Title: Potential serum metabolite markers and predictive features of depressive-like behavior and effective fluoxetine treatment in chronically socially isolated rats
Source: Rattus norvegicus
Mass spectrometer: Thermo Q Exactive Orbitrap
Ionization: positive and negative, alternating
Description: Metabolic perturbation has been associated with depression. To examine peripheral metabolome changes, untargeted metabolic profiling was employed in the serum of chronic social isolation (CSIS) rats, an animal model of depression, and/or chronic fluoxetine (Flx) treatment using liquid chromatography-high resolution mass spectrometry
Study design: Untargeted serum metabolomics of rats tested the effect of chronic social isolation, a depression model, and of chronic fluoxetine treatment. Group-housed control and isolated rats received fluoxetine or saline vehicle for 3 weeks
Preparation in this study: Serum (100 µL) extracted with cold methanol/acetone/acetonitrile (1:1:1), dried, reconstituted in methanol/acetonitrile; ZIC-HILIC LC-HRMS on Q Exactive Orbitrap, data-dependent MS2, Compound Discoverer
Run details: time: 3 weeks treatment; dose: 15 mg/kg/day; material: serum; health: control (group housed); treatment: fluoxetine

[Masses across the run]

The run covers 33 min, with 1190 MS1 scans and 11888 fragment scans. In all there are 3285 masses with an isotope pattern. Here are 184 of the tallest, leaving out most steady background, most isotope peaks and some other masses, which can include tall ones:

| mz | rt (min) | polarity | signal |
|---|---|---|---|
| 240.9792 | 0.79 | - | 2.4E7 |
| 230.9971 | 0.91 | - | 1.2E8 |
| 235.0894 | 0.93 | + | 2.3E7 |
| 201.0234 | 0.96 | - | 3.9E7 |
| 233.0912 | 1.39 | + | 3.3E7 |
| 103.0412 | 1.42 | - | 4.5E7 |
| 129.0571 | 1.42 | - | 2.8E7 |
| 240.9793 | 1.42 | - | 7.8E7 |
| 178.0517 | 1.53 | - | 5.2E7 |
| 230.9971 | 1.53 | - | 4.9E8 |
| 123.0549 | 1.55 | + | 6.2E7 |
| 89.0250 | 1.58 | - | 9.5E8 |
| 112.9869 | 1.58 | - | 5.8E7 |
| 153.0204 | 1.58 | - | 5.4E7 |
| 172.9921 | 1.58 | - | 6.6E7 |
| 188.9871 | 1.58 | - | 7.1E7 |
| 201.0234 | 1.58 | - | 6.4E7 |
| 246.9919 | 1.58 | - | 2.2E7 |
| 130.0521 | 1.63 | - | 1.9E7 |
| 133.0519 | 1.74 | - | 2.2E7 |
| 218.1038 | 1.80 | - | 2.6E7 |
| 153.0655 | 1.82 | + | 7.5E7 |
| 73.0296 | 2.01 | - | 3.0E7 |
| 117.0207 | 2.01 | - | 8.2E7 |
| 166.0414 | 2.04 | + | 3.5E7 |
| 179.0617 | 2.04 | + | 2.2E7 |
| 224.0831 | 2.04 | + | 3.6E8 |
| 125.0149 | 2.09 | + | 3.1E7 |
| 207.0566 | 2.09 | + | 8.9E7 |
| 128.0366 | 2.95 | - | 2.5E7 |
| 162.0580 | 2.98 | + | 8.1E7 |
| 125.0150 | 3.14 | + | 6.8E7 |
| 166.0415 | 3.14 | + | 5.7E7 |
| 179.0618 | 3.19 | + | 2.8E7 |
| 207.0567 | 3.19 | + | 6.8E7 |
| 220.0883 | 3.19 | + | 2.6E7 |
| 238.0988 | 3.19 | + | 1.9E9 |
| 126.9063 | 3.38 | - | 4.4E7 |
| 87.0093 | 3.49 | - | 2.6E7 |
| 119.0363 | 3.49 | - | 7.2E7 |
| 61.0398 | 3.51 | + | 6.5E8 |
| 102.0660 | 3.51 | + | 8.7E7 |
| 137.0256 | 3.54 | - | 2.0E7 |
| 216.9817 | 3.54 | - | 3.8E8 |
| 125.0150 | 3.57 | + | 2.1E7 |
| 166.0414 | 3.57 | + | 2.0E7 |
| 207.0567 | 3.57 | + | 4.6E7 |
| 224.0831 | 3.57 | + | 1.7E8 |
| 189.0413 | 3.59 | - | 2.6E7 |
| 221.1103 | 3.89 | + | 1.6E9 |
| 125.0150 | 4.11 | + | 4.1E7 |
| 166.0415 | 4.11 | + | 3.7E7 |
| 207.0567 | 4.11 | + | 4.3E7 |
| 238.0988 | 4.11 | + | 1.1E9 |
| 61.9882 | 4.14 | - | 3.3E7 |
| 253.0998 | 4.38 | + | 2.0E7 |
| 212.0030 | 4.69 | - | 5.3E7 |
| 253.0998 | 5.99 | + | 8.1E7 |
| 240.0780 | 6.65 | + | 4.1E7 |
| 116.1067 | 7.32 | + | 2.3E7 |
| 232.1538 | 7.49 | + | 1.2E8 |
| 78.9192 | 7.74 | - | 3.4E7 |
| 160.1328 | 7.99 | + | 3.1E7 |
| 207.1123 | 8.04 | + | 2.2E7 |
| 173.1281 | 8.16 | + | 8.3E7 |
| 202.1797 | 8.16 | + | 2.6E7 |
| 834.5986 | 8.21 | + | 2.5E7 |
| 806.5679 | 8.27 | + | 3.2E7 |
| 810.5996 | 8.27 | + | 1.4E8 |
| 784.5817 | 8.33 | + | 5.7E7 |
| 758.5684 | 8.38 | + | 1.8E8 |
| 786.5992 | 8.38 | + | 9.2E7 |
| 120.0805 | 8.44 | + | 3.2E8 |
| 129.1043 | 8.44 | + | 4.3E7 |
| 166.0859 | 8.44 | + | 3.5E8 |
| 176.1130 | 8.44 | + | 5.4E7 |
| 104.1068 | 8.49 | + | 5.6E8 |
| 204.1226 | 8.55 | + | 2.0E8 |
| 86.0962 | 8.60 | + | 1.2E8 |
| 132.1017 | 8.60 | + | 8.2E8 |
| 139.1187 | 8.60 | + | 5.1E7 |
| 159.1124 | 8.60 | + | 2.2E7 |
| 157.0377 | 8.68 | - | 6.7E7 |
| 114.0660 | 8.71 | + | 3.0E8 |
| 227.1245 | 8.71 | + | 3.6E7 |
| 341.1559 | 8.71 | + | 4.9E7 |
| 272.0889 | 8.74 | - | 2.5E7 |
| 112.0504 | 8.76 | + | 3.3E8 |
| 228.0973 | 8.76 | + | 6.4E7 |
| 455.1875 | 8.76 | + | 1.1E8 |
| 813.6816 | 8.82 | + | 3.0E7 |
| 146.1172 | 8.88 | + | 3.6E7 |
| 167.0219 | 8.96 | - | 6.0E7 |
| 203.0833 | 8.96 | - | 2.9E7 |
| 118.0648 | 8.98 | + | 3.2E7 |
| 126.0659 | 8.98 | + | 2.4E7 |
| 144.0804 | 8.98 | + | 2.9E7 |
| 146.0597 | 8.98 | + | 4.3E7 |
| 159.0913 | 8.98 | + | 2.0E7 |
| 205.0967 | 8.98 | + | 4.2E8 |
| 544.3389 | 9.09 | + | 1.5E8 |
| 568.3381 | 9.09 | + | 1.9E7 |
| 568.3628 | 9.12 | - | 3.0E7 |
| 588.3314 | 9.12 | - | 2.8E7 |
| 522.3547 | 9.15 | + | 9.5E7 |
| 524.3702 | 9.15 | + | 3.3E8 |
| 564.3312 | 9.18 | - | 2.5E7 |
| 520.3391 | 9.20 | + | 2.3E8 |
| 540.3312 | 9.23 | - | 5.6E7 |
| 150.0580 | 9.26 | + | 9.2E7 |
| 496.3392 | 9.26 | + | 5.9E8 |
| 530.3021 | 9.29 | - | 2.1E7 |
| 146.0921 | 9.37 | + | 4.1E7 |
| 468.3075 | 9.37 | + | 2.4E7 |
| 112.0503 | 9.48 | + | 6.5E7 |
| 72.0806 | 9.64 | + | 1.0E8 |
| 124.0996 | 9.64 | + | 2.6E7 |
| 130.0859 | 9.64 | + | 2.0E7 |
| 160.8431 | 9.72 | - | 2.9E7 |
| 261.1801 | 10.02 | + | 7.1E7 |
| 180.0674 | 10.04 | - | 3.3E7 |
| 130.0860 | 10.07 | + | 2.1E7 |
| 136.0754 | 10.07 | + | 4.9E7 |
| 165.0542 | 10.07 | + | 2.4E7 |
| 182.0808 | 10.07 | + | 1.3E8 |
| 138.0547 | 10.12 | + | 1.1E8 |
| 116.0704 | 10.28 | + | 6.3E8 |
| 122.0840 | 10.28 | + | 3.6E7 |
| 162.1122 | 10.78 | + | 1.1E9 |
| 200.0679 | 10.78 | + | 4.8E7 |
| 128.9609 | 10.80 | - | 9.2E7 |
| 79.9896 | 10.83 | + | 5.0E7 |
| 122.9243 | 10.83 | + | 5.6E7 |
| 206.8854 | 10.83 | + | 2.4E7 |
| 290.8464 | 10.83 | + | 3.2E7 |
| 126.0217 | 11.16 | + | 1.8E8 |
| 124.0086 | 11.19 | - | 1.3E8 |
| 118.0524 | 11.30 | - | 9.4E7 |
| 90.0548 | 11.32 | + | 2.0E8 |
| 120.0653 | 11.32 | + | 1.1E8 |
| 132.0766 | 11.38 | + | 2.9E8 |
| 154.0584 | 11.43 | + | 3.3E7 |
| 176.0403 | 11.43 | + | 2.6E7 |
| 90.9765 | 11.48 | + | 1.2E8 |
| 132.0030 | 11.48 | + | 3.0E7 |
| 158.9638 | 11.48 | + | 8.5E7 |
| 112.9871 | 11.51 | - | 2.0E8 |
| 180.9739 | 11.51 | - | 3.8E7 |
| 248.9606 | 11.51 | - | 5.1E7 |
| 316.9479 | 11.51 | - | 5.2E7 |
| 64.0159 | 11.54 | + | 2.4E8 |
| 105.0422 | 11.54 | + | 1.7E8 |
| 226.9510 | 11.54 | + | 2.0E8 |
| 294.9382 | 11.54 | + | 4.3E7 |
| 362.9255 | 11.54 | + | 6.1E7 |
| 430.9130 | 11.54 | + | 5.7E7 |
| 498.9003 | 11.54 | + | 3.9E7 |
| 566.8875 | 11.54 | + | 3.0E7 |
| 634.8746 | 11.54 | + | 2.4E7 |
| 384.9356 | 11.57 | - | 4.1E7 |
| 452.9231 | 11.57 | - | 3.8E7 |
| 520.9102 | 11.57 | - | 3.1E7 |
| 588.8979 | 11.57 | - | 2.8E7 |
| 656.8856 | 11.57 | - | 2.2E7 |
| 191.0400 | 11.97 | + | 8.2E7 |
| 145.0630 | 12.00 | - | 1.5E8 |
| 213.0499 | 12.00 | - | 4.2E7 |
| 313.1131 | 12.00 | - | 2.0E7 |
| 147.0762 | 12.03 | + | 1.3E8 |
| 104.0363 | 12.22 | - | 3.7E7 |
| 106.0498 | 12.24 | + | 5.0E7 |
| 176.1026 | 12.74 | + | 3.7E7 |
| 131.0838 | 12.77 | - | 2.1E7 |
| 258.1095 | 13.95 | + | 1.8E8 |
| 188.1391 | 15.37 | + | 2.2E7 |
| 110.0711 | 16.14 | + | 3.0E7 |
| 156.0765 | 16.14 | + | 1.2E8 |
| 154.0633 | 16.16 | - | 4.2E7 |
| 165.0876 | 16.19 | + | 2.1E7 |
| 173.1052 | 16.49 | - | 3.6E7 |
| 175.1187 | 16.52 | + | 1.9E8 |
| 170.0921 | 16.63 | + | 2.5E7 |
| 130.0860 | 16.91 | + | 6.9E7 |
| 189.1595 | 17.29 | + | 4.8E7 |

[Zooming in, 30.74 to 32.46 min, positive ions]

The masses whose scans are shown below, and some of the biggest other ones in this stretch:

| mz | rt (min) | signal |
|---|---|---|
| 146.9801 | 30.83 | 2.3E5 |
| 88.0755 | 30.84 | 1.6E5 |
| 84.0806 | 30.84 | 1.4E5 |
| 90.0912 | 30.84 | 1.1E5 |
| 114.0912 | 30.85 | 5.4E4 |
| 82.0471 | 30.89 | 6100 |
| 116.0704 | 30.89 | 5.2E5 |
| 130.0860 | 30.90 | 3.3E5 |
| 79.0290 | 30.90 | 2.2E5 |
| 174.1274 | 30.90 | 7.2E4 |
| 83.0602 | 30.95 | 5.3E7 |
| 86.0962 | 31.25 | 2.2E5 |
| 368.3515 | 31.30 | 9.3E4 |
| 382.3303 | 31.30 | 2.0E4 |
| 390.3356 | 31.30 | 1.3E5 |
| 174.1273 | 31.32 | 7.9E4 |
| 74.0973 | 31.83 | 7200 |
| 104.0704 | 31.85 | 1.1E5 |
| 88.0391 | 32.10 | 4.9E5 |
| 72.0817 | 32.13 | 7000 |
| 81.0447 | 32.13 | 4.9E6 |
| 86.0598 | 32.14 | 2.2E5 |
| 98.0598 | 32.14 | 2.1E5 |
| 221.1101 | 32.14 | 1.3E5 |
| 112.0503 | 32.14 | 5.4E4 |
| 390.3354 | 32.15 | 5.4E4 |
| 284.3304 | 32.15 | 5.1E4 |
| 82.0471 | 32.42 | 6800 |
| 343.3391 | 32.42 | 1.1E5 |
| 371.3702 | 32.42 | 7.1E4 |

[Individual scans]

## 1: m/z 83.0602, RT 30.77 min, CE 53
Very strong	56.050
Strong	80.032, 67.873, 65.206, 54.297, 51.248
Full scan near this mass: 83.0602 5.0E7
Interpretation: The ion is C4H7N2+. A better scan would help confirm this. Much of the strong signal is not assigned to this ion.

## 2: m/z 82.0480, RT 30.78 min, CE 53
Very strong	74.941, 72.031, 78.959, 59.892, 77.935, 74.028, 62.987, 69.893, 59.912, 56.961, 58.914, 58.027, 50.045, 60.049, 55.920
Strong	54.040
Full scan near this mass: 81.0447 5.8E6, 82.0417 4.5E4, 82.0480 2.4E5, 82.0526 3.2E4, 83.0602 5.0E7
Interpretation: The ion is C4H5N2+. What was isolated is the M+1 isotope of that ion.

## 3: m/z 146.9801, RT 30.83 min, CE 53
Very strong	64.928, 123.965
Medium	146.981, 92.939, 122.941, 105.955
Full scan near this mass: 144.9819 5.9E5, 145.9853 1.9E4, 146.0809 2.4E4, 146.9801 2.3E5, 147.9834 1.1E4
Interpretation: Likely inorganic or metal-containing ion.

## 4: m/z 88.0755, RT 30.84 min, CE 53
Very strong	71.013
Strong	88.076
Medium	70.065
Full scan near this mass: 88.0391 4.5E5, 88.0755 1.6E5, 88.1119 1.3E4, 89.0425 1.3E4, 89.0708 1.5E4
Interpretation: The ion is C4H10NO+. Much of the strong signal is not assigned to this ion. The spectrum may be mixed.

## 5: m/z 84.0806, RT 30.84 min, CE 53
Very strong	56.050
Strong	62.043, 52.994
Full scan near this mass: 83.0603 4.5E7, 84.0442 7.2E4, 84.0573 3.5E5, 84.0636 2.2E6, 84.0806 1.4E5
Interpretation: Likely formula C5H9N ([M+H]+, ion C5H10N+). The spectrum may be mixed.
Chance of each structure for C5H9N [M+H]+:
Pentanenitrile, CCCCC#N 0.17
2-Methylbutyronitrile, CCC(C)C#N 0.07
1-methyl-1-azaspiro[2.2]pentane, CN1CC12CC2 0.03
not listed 0.73
Fragment ions:
56.050 C3H6N+

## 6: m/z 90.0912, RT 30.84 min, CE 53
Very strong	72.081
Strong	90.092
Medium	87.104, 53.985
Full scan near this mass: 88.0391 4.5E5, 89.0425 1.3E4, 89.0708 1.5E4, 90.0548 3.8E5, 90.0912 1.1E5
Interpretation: Likely formula C4H11NO ([M+H]+, ion C4H12NO+).
Chance of each structure for C4H11NO [M+H]+:
Dimethylethanolamine, CN(C)CCO 0.41
2-(ethylamino)ethanol, CCNCCO 0.13
propan-2-yloxymethanamine, CC(C)OCN 0.05
not listed 0.41
Fragment ions:
90.092 precursor
72.081 C4H10N+

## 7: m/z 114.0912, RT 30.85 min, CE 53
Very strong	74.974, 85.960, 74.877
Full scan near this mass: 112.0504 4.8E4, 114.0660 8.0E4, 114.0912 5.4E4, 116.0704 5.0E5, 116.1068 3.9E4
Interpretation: Tentative composition C6H12NO+. Much of the strong signal is not assigned to this ion. The spectrum may be mixed.

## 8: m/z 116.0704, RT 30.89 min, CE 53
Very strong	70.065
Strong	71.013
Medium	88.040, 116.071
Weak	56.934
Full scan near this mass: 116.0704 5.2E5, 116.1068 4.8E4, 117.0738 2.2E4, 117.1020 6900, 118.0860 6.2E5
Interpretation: [M+H]+ of C5H9NO2; best candidate, uncertain: Proline, O=C(O)C1CCCN1. Class: Carboxylic acids and derivatives.
Chance of each structure for C5H9NO2 [M+H]+:
Proline, O=C(O)C1CCCN1 0.59
not listed 0.41
Fragment ions:
116.071 precursor
88.040 C3H6NO2+
71.013 C3H3O2+
70.065 C4H8N+

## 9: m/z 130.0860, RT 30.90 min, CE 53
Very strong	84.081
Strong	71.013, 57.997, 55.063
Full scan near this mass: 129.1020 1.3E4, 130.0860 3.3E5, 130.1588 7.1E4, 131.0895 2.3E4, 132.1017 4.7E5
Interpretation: Likely formula C6H11NO2 ([M+H]+, ion C6H12NO2+).
Chance of each structure for C6H11NO2 [M+H]+:
cycloleucine, NC1(C(=O)O)CCCC1 0.11
Pipecolic acid, O=C(O)C1CCCCN1 0.03
not listed 0.86
Fragment ions:
84.081 C5H10N+
71.013 C3H3O2+

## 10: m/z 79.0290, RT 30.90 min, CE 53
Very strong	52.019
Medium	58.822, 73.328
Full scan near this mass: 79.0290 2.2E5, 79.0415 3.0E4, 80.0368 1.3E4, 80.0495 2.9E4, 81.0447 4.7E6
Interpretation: Likely formula C4H2N2 ([M+H]+, ion C4H3N2+). A better scan would help confirm this.
Fragment ions:
52.019 C3H2N+

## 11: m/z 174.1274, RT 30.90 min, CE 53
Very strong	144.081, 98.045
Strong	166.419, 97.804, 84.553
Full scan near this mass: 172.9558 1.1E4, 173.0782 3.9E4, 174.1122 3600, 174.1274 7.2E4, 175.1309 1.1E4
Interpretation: The ion is C12H16N+. A better scan would help confirm this. Much of the strong signal is not assigned to this ion.

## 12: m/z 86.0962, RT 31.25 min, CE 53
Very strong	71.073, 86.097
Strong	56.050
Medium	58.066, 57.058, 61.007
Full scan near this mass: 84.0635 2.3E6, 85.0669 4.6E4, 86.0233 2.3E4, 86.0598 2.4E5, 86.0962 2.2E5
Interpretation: The ion is C5H12N+. A better scan would help confirm this. The spectrum may be mixed.
Fragment ions:
86.097 precursor
58.066 C3H8N+
56.050 C3H6N+

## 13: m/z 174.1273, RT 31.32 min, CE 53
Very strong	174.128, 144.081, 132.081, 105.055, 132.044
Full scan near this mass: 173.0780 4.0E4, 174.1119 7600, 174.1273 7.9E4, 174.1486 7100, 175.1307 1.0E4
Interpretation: The ion is C12H16N+.
Chance of each structure:
6-methyl-1-phenyl-2,3,4,5-tetrahydropyridin-1-ium, CC1=[N+](c2ccccc2)CCCC1 as [M]+ 0.06
CC1(C)C2Cc3cccnc3C1C2 as [M+H]+ 0.04
CC1(C)C2Cc3ncccc3C1C2 as [M+H]+ 0.04
not listed 0.86
Fragment ions:
174.128 precursor
144.081 C10H10N+
132.081 C9H10N+

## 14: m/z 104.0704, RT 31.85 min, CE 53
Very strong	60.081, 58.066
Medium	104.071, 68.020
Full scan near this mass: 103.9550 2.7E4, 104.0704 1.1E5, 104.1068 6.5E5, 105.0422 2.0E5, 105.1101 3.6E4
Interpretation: Likely formula C4H9NO2 ([M+H]+, ion C4H10NO2+).
Chance of each structure for C4H9NO2 [M+H]+:
N-Ethylglycine, CCNCC(=O)O 0.33
Dimethylglycine, CN(C)CC(=O)O 0.11
3-amino-1-hydroxybutan-2-one, CC(N)C(=O)CO 0.04
not listed 0.52
Fragment ions:
104.071 precursor
60.081 C3H10N+
58.066 C3H8N+

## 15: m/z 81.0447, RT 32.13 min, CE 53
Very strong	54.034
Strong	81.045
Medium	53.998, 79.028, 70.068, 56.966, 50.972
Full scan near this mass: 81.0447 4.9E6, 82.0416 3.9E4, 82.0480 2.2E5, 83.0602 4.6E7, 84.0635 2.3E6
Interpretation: Likely formula C4H4N2 ([M+H]+, ion C4H5N2+). A better scan would help confirm this.
Chance of each structure for C4H4N2 [M+H]+:
Pyrimidine, c1cncnc1 0.33
Pyrazine, c1cnccn1 0.19
Pyridazine, c1ccnnc1 0.06
not listed 0.42
Fragment ions:
81.045 precursor
54.034 C3H4N+

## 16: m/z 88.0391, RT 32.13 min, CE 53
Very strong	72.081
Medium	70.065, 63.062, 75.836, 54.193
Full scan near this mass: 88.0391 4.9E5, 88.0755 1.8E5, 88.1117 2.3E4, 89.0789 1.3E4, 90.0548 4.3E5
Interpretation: The ion is C3H6NO2+. Much of the strong signal is not assigned to this ion.

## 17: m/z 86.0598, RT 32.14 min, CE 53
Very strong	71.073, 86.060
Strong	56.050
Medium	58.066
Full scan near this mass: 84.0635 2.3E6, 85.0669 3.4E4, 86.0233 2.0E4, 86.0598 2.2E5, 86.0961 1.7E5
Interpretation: Likely formula C4H7NO ([M+H]+, ion C4H8NO+).

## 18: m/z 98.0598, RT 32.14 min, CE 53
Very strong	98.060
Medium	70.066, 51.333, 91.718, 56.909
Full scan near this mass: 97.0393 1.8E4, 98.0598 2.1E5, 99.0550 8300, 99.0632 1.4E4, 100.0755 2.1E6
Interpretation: The ion is C5H8NO+. A better scan would help confirm this.

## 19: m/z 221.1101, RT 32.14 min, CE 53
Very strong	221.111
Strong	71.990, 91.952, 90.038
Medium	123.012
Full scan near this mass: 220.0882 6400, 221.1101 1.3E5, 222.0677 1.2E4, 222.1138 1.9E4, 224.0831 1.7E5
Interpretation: [M+H]+ of C12H16N2S, probably Xylazine, Cc1cccc(C)c1NC1=NCCCS1. Class: Benzene and substituted derivatives.
Chance of each structure for C12H16N2S [M+H]+:
Xylazine, Cc1cccc(C)c1NC1=NCCCS1 0.71
N-(2,5-dimethylphenyl)-5,6-dihydro-4H-1,3-thiazin-2-amine, Cc1ccc(C)c(NC2=NCCCS2)c1 0.03
N-(3,5-dimethylphenyl)-5,6-dihydro-4H-1,3-thiazin-2-amine, Cc1cc(C)cc(NC2=NCCCS2)c1 0.03
not listed 0.23
Fragment ions:
221.111 precursor
90.038 C3H8NS+
71.990 C2H2NS+

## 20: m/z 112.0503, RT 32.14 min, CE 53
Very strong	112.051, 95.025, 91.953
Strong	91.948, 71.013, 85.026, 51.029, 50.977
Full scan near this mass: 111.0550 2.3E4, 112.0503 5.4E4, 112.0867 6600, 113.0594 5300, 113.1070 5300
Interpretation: Likely formula C4H5N3O ([M+H]+, ion C4H6N3O+). Much of the strong signal is not assigned to this ion.

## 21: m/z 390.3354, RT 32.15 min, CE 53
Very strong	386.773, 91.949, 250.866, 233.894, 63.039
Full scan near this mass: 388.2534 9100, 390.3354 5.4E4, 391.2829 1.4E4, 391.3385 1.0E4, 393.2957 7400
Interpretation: Tentative composition C25H44NO2+. A better scan would help confirm this. Much of the strong signal is not assigned to this ion.

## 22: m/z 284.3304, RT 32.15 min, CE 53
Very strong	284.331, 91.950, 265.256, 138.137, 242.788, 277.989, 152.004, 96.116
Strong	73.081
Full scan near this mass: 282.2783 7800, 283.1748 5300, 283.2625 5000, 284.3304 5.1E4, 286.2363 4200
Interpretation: Tentative composition C19H42N+. Much of the strong signal is not assigned to this ion.

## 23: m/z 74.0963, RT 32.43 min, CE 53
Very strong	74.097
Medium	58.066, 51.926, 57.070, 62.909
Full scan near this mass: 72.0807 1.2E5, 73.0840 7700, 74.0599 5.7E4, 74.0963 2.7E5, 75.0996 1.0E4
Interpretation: Likely formula C4H11N ([M+H]+, ion C4H12N+). Class: Organonitrogen compounds.
Fragment ions:
74.097 precursor
58.066 C3H8N+
57.070 C4H9+

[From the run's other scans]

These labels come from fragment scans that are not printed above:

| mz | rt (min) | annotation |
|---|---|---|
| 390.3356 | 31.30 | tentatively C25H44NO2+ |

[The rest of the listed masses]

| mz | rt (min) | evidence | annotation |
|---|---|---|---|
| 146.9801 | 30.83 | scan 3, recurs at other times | probably an inorganic or metal-containing ion (perhaps background, or a peak's tail) |
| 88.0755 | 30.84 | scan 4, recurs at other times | probably C4H10NO+ (the spectrum may be mixed) (perhaps background, or a peak's tail) |
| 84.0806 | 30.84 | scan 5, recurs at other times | probably C5H9N [M+H]+ (the spectrum may be mixed) (perhaps background, or a peak's tail) |
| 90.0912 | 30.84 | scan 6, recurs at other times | probably C4H11NO [M+H]+ (perhaps background, or a peak's tail) |
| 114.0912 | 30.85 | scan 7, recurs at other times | tentatively C6H12NO+ (the spectrum may be mixed) (perhaps background, or a peak's tail) |
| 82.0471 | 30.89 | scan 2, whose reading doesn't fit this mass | unassigned |
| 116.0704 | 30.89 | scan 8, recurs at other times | tentatively Proline, C5H9NO2 [M+H]+ (perhaps background, or a peak's tail) |
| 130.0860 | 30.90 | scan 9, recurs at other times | probably C6H11NO2 [M+H]+ (perhaps background, or a peak's tail) |
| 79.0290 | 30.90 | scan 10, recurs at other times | probably C4H2N2 [M+H]+ (perhaps background, or a peak's tail) |
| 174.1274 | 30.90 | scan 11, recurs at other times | probably C12H16N+ (the spectrum may be mixed) (perhaps background, or a peak's tail) |
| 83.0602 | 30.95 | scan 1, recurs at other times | probably C4H7N2+ (the spectrum may be mixed) (perhaps background, or a peak's tail) |
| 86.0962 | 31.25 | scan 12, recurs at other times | probably C5H12N+ (the spectrum may be mixed) (perhaps background, or a peak's tail) |
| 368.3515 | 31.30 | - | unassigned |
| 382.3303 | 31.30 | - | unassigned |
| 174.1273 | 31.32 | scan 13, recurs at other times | C12H16N+ (perhaps background, or a peak's tail) |
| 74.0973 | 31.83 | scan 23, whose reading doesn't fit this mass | unassigned |
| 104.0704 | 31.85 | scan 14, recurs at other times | probably C4H9NO2 [M+H]+ (perhaps background, or a peak's tail) |
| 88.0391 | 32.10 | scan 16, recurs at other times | probably C3H6NO2+ (the spectrum may be mixed) (perhaps background, or a peak's tail) |
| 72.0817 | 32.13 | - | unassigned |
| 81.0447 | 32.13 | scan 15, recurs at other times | probably C4H4N2 [M+H]+ (perhaps background, or a peak's tail) |
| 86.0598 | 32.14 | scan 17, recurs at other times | probably C4H7NO [M+H]+ (perhaps background, or a peak's tail) |
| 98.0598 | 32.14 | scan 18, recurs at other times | probably C5H8NO+ (perhaps background, or a peak's tail) |
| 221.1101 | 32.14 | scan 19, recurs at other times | likely Xylazine, C12H16N2S [M+H]+ (perhaps background, or a peak's tail) |
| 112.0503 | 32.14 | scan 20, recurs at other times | probably C4H5N3O [M+H]+ (the spectrum may be mixed) (perhaps background, or a peak's tail) |
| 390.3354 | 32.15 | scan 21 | tentatively C25H44NO2+ (the spectrum may be mixed) |
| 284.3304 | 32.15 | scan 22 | tentatively C19H42N+ (the spectrum may be mixed) |
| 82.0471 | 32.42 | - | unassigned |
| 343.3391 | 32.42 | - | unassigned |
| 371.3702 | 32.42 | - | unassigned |